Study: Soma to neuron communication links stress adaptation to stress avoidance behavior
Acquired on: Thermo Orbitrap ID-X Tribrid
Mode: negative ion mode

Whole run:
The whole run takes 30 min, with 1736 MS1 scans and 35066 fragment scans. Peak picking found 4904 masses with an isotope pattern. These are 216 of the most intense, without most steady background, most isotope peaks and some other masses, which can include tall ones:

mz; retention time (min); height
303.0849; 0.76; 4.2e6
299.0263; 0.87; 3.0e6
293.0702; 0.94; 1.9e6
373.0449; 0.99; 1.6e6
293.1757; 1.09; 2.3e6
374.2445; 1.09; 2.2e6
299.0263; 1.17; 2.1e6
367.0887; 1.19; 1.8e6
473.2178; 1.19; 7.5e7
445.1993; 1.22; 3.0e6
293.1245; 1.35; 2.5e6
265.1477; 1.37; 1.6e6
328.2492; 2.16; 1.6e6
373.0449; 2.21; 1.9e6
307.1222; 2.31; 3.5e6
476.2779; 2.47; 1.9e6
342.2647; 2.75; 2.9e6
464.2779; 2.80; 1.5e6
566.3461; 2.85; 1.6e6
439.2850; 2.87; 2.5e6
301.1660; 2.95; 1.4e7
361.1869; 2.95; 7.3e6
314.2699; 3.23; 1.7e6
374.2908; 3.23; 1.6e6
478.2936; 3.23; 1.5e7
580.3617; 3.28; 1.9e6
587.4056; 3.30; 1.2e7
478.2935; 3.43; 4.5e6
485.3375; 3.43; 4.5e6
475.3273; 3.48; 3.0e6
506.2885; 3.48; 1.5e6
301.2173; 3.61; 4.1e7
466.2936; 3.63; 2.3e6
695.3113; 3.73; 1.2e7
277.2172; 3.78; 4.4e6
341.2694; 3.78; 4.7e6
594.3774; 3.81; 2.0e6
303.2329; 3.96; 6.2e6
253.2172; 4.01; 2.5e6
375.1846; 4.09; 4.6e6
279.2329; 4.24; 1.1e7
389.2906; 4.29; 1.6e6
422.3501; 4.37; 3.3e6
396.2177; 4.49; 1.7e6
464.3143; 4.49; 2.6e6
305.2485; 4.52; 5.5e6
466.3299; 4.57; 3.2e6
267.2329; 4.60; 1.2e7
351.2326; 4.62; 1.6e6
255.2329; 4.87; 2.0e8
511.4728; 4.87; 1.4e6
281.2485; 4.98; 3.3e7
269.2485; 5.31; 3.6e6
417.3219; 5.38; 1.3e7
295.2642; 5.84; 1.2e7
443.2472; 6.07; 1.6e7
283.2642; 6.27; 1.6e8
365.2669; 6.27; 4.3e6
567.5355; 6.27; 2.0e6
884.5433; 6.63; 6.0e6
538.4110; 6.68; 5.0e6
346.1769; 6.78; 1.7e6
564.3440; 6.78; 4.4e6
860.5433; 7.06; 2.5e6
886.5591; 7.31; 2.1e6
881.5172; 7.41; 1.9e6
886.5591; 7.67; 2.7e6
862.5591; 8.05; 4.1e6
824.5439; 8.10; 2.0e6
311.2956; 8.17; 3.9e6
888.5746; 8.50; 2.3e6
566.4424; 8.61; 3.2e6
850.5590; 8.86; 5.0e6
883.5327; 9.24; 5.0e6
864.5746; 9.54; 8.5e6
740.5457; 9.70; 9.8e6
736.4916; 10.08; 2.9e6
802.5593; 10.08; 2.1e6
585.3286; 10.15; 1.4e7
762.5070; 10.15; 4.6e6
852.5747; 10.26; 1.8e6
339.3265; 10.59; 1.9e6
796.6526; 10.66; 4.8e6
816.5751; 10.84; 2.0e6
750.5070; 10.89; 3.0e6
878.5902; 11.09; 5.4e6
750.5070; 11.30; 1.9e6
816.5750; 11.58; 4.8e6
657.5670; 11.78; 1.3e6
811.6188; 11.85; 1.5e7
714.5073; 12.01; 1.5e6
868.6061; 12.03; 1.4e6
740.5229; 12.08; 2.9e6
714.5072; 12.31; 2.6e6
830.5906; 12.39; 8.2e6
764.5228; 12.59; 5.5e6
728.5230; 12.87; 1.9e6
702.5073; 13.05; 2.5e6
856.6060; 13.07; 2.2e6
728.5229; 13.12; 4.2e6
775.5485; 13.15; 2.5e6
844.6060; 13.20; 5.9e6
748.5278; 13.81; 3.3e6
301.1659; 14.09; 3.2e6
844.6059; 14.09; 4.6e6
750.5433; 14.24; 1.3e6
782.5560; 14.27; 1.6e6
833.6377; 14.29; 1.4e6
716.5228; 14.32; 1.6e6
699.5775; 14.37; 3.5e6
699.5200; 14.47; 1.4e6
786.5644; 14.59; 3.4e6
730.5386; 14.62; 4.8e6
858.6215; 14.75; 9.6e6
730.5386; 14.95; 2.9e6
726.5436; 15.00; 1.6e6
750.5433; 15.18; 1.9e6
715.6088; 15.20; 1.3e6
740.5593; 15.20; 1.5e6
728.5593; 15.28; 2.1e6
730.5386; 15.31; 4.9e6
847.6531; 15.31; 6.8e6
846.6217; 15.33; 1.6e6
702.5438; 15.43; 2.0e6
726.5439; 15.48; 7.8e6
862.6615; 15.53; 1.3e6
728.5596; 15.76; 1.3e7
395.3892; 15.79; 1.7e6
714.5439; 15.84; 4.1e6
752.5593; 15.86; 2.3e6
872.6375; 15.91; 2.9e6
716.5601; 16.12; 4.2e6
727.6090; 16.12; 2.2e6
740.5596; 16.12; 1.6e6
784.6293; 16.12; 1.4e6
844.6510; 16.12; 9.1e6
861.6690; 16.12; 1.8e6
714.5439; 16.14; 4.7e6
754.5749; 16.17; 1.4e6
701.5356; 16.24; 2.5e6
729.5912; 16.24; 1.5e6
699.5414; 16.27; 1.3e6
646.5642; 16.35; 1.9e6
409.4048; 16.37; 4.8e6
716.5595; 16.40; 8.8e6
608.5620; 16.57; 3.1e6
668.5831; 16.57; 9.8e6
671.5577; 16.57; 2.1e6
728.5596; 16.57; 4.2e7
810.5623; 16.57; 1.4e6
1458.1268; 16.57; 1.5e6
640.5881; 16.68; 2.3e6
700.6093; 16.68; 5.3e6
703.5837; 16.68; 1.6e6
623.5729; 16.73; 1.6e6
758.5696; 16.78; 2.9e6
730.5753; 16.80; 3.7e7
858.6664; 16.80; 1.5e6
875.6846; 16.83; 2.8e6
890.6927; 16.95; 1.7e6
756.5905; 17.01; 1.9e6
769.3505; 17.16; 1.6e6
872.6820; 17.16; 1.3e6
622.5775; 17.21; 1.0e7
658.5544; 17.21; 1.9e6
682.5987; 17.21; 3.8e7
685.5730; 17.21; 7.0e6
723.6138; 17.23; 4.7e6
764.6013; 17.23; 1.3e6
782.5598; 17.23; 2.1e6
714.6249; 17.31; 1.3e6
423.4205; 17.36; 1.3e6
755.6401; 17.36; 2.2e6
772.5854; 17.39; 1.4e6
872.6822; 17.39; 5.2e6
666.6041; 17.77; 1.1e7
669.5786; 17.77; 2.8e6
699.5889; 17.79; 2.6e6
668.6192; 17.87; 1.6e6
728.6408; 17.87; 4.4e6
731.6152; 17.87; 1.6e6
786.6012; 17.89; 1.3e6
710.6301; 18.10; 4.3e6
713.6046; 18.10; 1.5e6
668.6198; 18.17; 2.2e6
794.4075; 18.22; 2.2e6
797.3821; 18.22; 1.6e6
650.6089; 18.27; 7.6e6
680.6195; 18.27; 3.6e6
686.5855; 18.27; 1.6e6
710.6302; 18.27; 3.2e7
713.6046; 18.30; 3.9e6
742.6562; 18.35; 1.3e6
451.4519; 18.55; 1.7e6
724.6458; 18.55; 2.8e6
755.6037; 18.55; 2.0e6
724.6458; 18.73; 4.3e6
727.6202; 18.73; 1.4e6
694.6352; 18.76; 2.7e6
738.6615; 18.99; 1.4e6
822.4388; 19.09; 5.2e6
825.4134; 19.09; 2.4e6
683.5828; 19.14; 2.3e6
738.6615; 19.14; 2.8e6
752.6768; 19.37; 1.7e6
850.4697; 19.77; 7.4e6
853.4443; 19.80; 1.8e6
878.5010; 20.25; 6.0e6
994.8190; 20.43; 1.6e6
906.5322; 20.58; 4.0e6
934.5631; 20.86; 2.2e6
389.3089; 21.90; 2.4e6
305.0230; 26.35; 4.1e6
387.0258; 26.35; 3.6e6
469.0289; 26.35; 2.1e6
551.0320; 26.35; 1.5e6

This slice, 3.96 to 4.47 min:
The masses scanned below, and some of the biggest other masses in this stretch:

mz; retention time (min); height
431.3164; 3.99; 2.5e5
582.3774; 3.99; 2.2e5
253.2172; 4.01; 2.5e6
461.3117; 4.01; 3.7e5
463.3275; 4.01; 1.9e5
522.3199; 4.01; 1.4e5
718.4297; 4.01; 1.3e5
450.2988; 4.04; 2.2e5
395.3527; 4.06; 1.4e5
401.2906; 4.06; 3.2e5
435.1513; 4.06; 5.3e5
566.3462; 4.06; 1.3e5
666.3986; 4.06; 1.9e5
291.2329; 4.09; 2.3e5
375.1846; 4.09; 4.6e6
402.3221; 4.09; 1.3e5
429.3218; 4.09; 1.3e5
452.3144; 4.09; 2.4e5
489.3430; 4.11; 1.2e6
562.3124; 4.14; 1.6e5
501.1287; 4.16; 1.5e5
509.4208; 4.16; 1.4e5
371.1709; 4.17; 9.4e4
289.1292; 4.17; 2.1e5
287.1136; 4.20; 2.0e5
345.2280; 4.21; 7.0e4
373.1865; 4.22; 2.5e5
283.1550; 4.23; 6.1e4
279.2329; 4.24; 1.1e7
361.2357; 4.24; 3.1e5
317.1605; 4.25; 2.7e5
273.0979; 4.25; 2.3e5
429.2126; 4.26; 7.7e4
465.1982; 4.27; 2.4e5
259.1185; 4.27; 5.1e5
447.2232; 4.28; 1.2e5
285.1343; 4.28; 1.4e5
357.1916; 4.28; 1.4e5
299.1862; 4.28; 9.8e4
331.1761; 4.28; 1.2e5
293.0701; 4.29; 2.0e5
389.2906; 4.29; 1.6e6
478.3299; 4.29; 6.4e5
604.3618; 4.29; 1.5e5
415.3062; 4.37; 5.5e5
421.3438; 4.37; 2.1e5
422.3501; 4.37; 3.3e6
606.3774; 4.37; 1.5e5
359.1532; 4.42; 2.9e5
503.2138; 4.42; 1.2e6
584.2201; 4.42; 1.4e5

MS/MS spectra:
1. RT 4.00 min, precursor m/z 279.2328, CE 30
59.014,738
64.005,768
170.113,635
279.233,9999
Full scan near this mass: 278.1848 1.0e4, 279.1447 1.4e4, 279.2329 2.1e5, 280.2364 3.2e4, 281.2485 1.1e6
Composition C18H31O2-; not identified further. This ion alone may not settle the call.

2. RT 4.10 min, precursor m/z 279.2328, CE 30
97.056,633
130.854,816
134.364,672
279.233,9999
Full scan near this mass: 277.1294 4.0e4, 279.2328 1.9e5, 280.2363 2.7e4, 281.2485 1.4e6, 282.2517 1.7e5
Tentative composition C18H31O2-. This scan alone may not settle the call.

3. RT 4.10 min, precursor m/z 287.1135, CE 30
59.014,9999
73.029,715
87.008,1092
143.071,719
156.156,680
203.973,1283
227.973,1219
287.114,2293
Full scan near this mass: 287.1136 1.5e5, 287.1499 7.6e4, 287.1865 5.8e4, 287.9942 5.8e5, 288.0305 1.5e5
Tentative composition C13H19O7-. The spectrum may be mixed.
Assigned peaks:
287.114 precursor
143.071 C7H11O3-
87.008 C3H3O3-
73.029 C3H5O2-
59.014 C2H3O2-

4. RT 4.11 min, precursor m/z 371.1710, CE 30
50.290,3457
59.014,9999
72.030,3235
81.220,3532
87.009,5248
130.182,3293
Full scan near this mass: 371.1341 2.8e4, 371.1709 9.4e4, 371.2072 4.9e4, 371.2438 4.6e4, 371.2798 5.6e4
Tentative composition C18H27O8-. The spectrum may be mixed.
Assigned peaks:
87.009 C3H3O3-
59.014 C2H3O2-

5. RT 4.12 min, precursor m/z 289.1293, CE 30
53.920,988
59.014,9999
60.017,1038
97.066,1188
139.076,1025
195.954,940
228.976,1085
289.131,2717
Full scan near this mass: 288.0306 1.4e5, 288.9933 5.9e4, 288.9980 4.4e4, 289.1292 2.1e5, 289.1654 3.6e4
Composition C13H21O7-; not identified further. This scan alone may not settle the call.
Assigned peaks:
289.131 precursor
139.076 C8H11O2-
97.066 C6H9O-
59.014 C2H3O2-

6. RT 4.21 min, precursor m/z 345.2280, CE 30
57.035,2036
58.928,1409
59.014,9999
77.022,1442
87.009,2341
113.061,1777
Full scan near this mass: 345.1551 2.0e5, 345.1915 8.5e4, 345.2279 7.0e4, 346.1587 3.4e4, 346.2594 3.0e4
Tentative composition C18H33O6-. The spectrum may be mixed.
Assigned peaks:
113.061 C6H9O2-
87.009 C3H3O3-
59.014 C2H3O2-
57.035 C3H5O-

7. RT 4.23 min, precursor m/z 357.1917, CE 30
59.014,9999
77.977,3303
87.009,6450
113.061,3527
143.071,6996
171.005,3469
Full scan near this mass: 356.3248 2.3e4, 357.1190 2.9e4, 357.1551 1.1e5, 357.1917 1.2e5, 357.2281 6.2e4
Composition C18H29O7-; not identified further.
Assigned peaks:
143.071 C7H11O3-
113.061 C6H9O2-
87.009 C3H3O3-
59.014 C2H3O2-

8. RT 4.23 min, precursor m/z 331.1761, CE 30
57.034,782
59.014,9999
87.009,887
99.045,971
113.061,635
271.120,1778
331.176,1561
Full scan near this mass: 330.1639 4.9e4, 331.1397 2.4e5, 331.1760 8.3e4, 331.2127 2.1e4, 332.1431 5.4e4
Composition C16H27O7-; not identified further.
Assigned peaks:
331.176 precursor
271.120 C13H19O6-
113.061 C6H9O2-
99.045 C5H7O2-
87.009 C3H3O3-
59.014 C2H3O2-
57.034 C3H5O-

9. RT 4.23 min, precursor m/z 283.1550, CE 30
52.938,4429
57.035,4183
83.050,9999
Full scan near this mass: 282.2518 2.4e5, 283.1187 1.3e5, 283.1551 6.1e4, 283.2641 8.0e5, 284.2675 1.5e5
Composition C15H23O5-; not identified further.
Assigned peaks:
83.050 C5H7O-
57.035 C3H5O-

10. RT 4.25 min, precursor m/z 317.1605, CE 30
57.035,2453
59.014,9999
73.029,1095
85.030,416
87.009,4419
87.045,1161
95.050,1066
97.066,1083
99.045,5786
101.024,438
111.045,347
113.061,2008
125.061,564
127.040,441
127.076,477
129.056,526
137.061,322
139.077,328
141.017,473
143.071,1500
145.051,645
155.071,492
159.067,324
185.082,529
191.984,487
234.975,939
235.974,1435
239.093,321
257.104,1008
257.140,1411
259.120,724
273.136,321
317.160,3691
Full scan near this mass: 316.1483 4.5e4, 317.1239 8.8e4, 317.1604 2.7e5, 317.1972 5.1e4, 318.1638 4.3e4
Composition C15H25O7-; not identified further.
Assigned peaks:
317.160 precursor
259.120 C12H19O6-
257.140 C13H21O5-
257.104 C12H17O6-
185.082 C9H13O4-
155.071 C8H11O3-
145.051 C6H9O4-
143.071 C7H11O3-
129.056 C6H9O3-
127.076 C7H11O2-
127.040 C6H7O3-
125.061 C7H9O2-
113.061 C6H9O2-
101.024 C4H5O3-
99.045 C5H7O2-
97.066 C6H9O-
95.050 C6H7O-
87.045 C4H7O2-
87.009 C3H3O3-
85.030 C4H5O2-
73.029 C3H5O2-
59.014 C2H3O2-
57.035 C3H5O-

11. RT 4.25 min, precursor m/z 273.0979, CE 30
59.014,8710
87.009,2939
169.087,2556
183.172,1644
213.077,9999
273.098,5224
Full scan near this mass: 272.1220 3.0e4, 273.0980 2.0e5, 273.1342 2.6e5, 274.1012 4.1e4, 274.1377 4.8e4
Composition C12H17O7-; not identified further.
Assigned peaks:
273.098 precursor
213.077 C10H13O5-
169.087 C9H13O3-
87.009 C3H3O3-
59.014 C2H3O2-

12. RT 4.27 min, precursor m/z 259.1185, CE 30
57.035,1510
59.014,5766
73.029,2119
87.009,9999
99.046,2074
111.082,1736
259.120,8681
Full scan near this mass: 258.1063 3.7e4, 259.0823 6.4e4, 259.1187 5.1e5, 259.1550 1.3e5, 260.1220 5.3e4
Composition C12H19O6-; not identified further.
Assigned peaks:
259.120 precursor
111.082 C7H11O-
99.046 C5H7O2-
87.009 C3H3O3-
73.029 C3H5O2-
59.014 C2H3O2-
57.035 C3H5O-

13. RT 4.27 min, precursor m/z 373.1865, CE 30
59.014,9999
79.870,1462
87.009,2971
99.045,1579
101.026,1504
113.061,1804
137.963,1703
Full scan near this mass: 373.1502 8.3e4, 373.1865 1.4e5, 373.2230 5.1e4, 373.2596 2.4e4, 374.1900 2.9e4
Composition C18H29O8-; not identified further.
Assigned peaks:
113.061 C6H9O2-
99.045 C5H7O2-
87.009 C3H3O3-
59.014 C2H3O2-

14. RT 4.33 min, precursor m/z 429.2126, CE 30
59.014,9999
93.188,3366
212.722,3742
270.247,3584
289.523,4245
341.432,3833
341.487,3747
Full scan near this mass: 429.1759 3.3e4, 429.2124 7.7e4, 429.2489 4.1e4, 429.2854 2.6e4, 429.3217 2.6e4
Tentative composition C21H33O9-. This scan alone may not settle the call. Some main peaks are unassigned, so the spectrum may be mixed. The spectrum may be mixed.

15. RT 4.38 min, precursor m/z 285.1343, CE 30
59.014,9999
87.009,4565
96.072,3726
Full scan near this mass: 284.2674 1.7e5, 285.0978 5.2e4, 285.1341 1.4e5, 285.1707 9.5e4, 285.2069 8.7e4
Tentative composition C14H21O6-. The spectrum may be mixed.
Assigned peaks:
87.009 C3H3O3-
59.014 C2H3O2-

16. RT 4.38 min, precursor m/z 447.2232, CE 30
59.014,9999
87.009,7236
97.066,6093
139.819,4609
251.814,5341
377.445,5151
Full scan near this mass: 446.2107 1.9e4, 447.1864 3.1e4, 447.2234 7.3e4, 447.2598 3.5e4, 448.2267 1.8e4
Tentative composition C21H35O10-. The spectrum may be mixed.
Assigned peaks:
97.066 C6H9O-
87.009 C3H3O3-
59.014 C2H3O2-

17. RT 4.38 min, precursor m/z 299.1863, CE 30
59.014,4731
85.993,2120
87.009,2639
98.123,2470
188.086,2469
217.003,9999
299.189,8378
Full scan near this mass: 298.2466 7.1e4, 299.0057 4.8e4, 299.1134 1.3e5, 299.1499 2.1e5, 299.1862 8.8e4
No annotation. The spectrum may be mixed.

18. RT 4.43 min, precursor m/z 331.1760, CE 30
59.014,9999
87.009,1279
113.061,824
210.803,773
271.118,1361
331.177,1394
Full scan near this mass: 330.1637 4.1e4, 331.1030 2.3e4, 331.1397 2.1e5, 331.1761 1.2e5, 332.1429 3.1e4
Composition C16H27O7-; not identified further.
Assigned peaks:
331.177 precursor
271.118 C13H19O6-
113.061 C6H9O2-
87.009 C3H3O3-
59.014 C2H3O2-

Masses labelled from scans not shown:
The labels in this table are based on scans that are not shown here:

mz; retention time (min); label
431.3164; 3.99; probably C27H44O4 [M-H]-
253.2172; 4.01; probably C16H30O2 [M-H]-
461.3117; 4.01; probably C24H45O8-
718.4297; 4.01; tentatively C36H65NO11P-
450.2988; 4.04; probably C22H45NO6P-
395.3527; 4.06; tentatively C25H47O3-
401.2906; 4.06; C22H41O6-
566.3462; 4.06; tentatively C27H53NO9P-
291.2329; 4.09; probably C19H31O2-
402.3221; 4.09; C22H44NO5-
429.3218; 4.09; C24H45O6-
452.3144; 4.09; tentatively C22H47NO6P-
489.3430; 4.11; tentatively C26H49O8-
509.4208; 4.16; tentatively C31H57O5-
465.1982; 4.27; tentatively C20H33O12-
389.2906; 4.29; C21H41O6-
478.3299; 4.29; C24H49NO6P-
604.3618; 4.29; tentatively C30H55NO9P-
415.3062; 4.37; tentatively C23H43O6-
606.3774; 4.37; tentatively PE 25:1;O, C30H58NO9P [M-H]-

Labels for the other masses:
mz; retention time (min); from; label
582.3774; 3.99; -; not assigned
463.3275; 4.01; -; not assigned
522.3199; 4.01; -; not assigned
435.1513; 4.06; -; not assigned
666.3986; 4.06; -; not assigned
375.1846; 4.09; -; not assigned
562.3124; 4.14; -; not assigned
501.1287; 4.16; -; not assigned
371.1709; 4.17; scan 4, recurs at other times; tentatively C18H27O8- (the spectrum may be mixed) (perhaps background, or a peak's tail)
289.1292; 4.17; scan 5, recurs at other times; probably C13H21O7- (perhaps background, or a peak's tail)
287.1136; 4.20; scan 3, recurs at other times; tentatively C13H19O7- (the spectrum may be mixed) (perhaps background, or a peak's tail)
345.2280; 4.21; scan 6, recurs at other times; tentatively C18H33O6- (the spectrum may be mixed) (perhaps background, or a peak's tail)
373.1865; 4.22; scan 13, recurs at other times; C18H29O8- (perhaps background, or a peak's tail)
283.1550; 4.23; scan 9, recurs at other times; C15H23O5- (perhaps background, or a peak's tail)
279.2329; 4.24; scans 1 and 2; probably C18H31O2-
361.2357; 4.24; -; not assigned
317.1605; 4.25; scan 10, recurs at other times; C15H25O7- (perhaps background, or a peak's tail)
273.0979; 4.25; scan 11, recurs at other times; C12H17O7- (perhaps background, or a peak's tail)
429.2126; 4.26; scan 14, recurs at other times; tentatively C21H33O9- (the spectrum may be mixed) (perhaps background, or a peak's tail)
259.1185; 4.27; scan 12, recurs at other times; C12H19O6- (perhaps background, or a peak's tail)
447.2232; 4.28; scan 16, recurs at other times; tentatively C21H35O10- (the spectrum may be mixed) (perhaps background, or a peak's tail)
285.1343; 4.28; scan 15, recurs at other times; tentatively C14H21O6- (the spectrum may be mixed) (perhaps background, or a peak's tail)
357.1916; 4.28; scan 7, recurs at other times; C18H29O7- (perhaps background, or a peak's tail)
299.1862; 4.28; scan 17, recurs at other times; not assigned (perhaps background, or a peak's tail)
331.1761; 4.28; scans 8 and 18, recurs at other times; C16H27O7- (perhaps background, or a peak's tail)
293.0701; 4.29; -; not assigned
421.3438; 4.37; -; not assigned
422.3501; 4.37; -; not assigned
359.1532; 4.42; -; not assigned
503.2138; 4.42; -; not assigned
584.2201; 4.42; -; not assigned